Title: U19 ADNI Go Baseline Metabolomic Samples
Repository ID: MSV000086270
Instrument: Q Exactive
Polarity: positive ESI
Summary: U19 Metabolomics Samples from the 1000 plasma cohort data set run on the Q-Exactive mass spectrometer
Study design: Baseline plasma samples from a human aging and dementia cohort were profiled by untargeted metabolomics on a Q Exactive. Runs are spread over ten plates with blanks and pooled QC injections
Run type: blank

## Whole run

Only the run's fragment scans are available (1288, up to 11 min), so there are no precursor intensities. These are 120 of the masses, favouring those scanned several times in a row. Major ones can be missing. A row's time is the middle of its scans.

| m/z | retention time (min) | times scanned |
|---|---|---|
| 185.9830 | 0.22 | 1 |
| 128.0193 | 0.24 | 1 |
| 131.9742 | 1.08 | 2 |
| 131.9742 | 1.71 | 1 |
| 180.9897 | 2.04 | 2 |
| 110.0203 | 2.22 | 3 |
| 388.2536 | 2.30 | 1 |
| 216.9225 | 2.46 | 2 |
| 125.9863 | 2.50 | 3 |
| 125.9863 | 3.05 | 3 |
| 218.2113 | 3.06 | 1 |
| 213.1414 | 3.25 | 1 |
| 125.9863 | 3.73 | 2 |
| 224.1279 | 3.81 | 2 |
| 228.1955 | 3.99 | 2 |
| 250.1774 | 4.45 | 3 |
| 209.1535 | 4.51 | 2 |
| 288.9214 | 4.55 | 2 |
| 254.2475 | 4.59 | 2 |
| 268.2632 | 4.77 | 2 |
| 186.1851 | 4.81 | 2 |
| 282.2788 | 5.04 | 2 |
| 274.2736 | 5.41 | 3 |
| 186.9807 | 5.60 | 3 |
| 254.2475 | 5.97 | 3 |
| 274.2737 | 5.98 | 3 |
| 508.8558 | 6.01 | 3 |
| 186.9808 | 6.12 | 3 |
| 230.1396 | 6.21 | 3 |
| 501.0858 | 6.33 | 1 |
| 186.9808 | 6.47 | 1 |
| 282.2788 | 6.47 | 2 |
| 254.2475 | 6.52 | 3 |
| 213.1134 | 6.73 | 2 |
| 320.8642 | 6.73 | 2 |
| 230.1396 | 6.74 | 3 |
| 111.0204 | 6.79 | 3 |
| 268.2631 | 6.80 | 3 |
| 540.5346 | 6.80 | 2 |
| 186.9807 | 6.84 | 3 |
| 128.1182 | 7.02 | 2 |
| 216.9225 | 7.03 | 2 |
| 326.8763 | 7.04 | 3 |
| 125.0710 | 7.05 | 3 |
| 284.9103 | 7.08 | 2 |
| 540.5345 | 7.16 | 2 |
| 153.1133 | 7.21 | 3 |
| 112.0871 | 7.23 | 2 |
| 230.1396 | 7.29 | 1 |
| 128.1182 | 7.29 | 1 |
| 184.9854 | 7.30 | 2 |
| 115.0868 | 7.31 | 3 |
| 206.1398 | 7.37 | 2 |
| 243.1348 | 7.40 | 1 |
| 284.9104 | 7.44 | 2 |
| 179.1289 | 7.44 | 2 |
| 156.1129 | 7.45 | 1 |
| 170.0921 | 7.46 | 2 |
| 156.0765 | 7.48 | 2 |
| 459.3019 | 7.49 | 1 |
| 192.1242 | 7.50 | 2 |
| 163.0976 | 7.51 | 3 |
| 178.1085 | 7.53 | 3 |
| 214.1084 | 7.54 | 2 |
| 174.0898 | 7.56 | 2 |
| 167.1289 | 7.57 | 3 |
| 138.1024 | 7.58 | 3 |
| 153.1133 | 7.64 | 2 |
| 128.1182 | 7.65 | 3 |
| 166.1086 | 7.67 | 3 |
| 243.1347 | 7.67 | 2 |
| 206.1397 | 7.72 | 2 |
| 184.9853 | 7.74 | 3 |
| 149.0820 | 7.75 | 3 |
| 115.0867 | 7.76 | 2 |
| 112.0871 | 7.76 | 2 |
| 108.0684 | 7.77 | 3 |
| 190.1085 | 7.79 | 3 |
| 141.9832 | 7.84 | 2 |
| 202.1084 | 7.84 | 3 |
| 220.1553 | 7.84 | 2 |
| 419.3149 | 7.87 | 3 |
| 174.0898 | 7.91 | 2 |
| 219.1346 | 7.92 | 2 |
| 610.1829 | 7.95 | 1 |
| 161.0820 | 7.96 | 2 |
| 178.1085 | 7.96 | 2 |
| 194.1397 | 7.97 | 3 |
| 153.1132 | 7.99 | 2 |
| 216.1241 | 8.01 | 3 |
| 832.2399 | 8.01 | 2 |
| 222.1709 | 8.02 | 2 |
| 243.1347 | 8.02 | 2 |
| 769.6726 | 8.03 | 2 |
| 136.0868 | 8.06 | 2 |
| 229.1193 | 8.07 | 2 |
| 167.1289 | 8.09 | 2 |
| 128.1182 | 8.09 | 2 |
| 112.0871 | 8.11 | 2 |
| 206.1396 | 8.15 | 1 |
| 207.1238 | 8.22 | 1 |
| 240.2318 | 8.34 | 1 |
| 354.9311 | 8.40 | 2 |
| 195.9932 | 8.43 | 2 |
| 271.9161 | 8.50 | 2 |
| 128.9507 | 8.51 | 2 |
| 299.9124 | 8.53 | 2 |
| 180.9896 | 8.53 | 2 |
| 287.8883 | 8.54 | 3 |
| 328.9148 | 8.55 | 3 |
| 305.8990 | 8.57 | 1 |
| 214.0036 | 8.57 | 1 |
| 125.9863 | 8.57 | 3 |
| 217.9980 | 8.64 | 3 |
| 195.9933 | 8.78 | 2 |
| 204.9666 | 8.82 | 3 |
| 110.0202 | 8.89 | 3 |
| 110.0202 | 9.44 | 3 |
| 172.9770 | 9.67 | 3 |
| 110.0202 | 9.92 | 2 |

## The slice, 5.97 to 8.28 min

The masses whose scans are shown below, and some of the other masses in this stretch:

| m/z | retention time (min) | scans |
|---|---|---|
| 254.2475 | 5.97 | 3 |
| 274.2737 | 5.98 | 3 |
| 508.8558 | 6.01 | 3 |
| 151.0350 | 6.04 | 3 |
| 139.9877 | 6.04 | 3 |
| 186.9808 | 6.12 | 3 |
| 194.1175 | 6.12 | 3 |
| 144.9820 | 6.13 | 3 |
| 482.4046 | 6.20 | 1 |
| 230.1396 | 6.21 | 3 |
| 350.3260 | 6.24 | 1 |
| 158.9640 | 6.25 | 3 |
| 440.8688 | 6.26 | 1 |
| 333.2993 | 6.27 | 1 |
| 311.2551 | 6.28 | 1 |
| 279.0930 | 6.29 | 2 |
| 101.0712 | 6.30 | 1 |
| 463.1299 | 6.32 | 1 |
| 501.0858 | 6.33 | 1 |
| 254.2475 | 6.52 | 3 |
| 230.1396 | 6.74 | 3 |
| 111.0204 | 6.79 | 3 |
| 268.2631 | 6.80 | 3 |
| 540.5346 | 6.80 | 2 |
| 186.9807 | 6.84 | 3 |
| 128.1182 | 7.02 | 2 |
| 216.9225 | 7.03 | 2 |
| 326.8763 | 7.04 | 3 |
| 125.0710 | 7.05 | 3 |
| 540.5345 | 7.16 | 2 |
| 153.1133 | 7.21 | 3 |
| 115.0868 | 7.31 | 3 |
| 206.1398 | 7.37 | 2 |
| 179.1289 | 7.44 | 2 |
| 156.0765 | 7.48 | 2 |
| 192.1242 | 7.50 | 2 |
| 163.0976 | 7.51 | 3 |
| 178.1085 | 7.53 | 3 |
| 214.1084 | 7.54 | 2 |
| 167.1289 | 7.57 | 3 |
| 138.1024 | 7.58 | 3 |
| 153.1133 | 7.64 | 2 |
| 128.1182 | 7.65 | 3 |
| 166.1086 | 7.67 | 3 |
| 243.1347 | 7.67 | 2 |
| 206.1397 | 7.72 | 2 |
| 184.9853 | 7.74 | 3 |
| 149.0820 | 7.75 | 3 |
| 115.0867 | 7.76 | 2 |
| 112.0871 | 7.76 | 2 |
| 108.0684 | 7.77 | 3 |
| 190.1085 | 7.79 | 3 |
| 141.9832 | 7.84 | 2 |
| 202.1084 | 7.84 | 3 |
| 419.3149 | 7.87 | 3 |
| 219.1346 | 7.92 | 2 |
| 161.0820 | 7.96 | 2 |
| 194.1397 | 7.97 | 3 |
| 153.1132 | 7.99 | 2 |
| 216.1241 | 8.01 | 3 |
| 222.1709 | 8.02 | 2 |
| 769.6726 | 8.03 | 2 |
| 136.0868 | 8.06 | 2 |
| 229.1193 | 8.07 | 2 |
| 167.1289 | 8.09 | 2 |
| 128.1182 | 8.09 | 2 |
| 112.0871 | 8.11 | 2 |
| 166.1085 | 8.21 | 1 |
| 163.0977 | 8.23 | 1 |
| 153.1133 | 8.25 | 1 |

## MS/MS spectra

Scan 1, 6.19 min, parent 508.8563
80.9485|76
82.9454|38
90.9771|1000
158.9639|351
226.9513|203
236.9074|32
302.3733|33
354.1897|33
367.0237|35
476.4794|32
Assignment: Reads as inorganic or metal-containing ion.

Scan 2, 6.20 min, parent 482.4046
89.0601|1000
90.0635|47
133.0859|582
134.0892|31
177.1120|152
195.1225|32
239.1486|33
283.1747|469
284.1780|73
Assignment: Likely formula C25H52O7 ([M+NH4]+, ion C25H56NO7+). Class: Organooxygen compounds.
Possible structures for C25H52O7 [M+NH4]+ (probability):
  0.27 CCCCCCCCCCCCCOCCOCCOCCOCCOCCOCCO
  0.08 CCCCCCCCCCCC(C)OCCOCCOCCOCCOCCOCCO (in silico)
  0.65 other

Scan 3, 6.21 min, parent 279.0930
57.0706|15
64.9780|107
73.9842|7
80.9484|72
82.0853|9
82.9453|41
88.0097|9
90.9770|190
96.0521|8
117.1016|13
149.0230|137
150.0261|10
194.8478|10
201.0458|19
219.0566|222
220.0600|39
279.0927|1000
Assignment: The ion is C18H16OP+. This scan alone may not settle the call.

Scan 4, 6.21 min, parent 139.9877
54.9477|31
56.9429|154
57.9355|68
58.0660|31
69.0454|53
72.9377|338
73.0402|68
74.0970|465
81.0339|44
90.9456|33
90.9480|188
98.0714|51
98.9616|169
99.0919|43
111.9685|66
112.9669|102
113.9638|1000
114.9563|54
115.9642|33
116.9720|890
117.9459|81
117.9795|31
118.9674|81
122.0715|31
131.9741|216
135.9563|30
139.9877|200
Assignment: Reads as inorganic or metal-containing ion.

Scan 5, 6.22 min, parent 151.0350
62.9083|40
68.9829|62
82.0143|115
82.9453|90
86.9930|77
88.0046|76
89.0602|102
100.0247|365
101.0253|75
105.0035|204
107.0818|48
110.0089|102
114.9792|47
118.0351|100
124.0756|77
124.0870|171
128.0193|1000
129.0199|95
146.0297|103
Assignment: Reads as magnesium adduct ion (MgC5H7N2O2+). This scan alone may not settle the call.

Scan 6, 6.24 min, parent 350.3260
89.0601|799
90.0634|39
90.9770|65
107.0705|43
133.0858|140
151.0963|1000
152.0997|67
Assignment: Tentatively 2-[2-(2-tridecoxyethoxy)ethoxy]ethanol, CCCCCCCCCCCCCOCCOCCOCCO or a related isomer (C19H40O4, [M+NH4]+). Class: Organooxygen compounds.

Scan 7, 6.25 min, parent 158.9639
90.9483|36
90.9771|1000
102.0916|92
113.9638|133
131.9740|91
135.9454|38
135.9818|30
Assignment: Reads as salt cluster ion.

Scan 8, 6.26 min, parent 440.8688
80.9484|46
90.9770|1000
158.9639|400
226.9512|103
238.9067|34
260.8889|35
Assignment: Reads as inorganic or metal-containing ion.

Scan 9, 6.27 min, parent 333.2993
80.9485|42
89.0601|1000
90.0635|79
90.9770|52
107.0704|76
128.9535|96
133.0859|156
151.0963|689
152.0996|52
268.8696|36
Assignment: Appears at about the same time as scan 6, and together they fit one molecule, C19H40O4, as [M+NH4]+ there and [M+H]+ here. Assigned ions: 151.0963 C6H15O4+, 107.0704 C4H11O3+. [M+H]+ of C19H40O4; probably 2-[2-(2-tridecoxyethoxy)ethoxy]ethanol, CCCCCCCCCCCCCOCCOCCOCCO or a near isomer. Class: Organooxygen compounds.

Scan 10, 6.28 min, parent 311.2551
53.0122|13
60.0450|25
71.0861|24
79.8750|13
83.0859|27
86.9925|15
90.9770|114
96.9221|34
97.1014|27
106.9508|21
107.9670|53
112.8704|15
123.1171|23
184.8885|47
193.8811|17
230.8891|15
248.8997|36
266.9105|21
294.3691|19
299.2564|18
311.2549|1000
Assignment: The ion is C17H36NaO3+. Another ion of the same compound would help confirm this.

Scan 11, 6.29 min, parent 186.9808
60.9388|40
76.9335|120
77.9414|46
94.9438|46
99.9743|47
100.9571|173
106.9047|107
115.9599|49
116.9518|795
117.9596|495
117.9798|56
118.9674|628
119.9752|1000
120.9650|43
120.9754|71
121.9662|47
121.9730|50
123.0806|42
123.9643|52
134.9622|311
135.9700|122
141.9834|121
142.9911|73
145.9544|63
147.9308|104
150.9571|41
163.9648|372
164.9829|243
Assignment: Reads as inorganic or metal-containing ion.

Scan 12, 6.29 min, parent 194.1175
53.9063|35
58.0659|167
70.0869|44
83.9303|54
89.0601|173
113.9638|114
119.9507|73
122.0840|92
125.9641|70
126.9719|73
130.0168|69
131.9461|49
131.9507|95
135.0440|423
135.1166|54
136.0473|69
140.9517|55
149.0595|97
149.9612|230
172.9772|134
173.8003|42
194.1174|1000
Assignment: Neutral losses: C2H7N to 149.0595, C3H9N to 135.0440. The ion is C11H16NO2+. This scan alone may not settle the call.

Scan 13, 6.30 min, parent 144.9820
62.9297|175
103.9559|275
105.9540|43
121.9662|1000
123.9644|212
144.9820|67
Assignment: Reads as inorganic or metal-containing ion.

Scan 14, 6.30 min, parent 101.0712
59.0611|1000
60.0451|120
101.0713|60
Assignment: Neutral losses: C2H2O to 59.0611. Likely formula C4H8N2O ([M+H]+, ion C4H9N2O+). Class: Carboxylic acids and derivatives.
Possible structures for C4H8N2O [M+H]+ (probability):
  0.20 N-(1-aminoethylidene)acetamide, CC(=O)N=C(C)N
  0.05 N-(methyliminomethyl)acetamide, CN=CNC(C)=O
  0.75 other

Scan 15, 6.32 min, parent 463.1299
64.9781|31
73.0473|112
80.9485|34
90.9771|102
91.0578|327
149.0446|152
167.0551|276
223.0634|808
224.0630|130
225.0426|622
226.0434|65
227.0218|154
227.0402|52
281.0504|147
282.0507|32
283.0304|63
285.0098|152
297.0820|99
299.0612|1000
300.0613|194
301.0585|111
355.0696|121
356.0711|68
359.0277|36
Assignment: Fragments with one fitting formula: 149.0446 C5H9O5+. No formula scored well. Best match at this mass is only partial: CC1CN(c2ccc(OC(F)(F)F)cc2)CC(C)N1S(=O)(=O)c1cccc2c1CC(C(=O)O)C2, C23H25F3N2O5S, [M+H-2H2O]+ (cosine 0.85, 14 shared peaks).

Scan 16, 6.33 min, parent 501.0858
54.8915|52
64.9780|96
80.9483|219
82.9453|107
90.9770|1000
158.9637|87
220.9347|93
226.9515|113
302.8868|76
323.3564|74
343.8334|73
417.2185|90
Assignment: Tentative composition C23H21F3KN2O3S+. Another ion of the same compound would help confirm this.

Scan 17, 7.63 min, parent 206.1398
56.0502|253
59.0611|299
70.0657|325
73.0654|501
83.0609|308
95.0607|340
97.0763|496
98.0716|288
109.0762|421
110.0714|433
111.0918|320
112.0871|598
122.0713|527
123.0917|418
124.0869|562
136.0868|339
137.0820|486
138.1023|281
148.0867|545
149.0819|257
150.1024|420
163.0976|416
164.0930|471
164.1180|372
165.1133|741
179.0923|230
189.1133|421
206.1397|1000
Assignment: Peaks explained: 165.1133 C8H13N4+, 148.0867 C8H10N3+, 124.0869 C6H10N3+, 112.0871 C5H10N3+. Tentative composition C10H16N5+.

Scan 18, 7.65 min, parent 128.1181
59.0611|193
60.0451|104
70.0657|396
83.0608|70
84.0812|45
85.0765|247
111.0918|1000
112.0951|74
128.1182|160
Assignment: Fragments: 111.0918 C6H11N2+, 85.0765 C4H9N2+, 70.0657 C4H8N+, 59.0611 C2H7N2+. The ion is C6H14N3+.
Possible structures for C6H13N3 [M+H]+ (probability):
  0.10 2-(2-methyl-4,5-dihydroimidazol-1-yl)ethanamine, CC1=NCCN1CCN
  0.90 other

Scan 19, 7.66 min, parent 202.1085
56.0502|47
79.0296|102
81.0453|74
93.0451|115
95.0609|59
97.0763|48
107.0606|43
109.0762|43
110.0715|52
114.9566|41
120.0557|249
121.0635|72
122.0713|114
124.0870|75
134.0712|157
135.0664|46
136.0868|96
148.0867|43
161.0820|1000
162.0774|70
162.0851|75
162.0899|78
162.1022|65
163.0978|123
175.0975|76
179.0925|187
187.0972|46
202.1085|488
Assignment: Fragments: 161.0820 C8H9N4+, 120.0557 C6H6N3+. The ion is C10H12N5+.

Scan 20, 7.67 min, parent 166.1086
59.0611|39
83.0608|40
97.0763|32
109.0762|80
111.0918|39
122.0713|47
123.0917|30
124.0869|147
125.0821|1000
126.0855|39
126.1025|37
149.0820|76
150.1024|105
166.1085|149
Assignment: The ion is C7H12N5+.

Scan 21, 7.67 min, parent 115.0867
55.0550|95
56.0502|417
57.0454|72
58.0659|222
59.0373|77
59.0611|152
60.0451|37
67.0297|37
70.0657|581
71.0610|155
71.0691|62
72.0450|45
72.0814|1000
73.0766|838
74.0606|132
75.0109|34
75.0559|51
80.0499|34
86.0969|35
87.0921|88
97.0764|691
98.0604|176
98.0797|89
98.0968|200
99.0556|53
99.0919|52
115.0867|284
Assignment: Peaks explained: 97.0764 C5H9N2+, 73.0766 C3H9N2+, 72.0814 C4H10N+, 70.0657 C4H8N+. Likely formula C5H10N2O ([M+H]+, ion C5H11N2O+).

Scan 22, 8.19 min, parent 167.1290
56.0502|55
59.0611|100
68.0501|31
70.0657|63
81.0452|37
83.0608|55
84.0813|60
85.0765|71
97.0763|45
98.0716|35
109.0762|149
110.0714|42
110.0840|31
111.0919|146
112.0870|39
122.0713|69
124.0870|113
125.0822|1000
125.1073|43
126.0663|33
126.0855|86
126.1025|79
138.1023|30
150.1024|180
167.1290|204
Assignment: Fragments: 150.1024 C8H12N3+, 125.0822 C5H9N4+. The ion is C8H15N4+.

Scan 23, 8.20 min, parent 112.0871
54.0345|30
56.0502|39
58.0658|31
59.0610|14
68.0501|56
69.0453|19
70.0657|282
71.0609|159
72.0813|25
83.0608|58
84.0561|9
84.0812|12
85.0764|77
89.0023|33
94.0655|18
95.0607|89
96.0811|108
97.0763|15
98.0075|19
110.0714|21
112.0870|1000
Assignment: The ion is C5H10N3+.

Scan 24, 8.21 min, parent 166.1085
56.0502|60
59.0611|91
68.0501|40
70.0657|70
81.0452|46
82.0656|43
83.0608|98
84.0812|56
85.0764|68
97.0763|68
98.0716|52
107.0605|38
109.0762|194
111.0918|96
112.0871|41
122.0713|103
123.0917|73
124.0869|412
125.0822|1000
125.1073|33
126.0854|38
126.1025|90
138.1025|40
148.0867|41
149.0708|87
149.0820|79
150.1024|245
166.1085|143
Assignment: Peaks explained: 125.0822 C5H9N4+, 124.0869 C6H10N3+, 122.0713 C6H8N3+, 111.0918 C6H11N2+, 109.0762 C6H9N2+, 83.0608 C4H7N2+. The ion is C7H12N5+.

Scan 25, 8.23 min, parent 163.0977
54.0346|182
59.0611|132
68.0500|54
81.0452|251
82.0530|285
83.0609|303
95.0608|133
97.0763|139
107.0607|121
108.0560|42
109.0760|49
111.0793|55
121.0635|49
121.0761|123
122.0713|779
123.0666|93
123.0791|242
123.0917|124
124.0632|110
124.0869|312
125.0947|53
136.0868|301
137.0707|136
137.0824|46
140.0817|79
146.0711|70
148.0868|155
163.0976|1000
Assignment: The ion is C8H11N4+.

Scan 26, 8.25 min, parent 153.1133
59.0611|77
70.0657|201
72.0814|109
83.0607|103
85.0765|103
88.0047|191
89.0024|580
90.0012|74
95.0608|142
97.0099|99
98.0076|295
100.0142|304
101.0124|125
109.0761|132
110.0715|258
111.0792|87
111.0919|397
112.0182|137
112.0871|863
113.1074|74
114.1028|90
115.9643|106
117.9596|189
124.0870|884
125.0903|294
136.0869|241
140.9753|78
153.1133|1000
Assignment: The ion is C7H13N4+.

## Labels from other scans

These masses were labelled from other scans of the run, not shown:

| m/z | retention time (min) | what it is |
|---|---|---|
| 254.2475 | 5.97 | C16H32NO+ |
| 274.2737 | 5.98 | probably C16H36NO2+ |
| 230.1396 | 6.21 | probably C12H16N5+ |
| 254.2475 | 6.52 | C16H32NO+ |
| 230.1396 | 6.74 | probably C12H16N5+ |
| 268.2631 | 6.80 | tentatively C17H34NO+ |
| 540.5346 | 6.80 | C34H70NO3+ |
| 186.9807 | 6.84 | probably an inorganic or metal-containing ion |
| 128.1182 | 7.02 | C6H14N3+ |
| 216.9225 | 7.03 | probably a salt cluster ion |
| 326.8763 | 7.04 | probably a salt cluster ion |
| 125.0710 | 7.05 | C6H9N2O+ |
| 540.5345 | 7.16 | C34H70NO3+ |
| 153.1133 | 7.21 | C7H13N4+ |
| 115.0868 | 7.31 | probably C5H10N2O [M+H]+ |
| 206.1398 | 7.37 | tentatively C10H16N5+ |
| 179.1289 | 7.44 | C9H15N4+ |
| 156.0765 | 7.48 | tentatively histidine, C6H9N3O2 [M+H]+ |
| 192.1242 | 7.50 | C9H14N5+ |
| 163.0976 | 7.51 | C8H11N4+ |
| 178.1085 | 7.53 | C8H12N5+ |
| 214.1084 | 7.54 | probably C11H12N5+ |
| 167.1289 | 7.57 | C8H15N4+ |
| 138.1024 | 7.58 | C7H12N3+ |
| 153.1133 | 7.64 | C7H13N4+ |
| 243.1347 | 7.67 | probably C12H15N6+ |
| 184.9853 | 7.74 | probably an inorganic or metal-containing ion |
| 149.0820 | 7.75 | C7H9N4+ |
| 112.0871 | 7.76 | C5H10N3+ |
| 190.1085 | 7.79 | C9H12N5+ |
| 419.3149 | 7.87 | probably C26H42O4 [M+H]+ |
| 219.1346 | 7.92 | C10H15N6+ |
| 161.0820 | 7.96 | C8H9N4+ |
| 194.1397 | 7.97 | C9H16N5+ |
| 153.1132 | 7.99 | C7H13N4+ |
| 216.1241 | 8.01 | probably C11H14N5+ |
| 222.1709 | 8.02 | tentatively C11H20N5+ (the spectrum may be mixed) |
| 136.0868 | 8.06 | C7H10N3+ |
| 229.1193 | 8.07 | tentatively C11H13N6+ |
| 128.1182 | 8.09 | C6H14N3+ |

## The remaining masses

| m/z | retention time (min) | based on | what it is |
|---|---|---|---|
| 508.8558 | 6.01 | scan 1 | probably an inorganic or metal-containing ion |
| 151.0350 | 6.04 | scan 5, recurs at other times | probably a magnesium adduct ion (perhaps background, or a peak's tail) |
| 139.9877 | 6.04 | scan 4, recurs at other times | probably an inorganic or metal-containing ion (perhaps background, or a peak's tail) |
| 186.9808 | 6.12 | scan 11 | probably an inorganic or metal-containing ion |
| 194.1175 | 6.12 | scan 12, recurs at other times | probably C11H16NO2+ (perhaps background, or a peak's tail) |
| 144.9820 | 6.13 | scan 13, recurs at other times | probably an inorganic or metal-containing ion (perhaps background, or a peak's tail) |
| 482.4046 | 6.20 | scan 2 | probably C25H52O7 [M+NH4]+ |
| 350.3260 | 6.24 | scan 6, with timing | probably [M+NH4]+ of the molecule that gives 333.2993 (likely 2-[2-(2-tridecoxyethoxy)ethoxy]ethanol or an isomer), usually a lab contaminant |
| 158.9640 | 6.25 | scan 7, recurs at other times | probably a salt cluster ion (perhaps background, or a peak's tail) |
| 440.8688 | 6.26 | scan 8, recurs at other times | probably an inorganic or metal-containing ion (perhaps background, or a peak's tail) |
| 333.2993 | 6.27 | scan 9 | likely 2-[2-(2-tridecoxyethoxy)ethoxy]ethanol or an isomer, C19H40O4 [M+H]+, usually a lab contaminant |
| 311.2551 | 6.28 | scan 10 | probably C17H36NaO3+ |
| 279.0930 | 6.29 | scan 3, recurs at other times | probably C18H16OP+ (perhaps background, or a peak's tail) |
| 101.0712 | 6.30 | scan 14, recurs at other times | probably C4H8N2O [M+H]+ (perhaps background, or a peak's tail) |
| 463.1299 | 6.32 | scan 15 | unlabelled |
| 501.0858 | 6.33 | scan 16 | tentatively C23H21F3KN2O3S+ |
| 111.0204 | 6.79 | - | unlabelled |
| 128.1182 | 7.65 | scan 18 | C6H14N3+ |
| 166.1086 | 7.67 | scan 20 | C7H12N5+ |
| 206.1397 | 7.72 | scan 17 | tentatively C10H16N5+ |
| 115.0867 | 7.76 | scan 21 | probably C5H10N2O [M+H]+ |
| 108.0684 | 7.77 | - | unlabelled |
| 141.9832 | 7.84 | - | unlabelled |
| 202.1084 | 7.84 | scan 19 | C10H12N5+ |
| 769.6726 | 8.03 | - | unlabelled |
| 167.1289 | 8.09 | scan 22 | C8H15N4+ |
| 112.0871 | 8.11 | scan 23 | C5H10N3+ |
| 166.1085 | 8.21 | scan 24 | C7H12N5+ |
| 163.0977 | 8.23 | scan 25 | C8H11N4+ |
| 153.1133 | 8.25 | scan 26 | C7H13N4+ |

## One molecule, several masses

- At 6.27 min, 2 masses probably come from one molecule, likely 2-[2-(2-tridecoxyethoxy)ethoxy]ethanol or an isomer (C19H40O4), usually a lab contaminant: 333.2993 [M+H]+ and 350.3260 [M+NH4]+.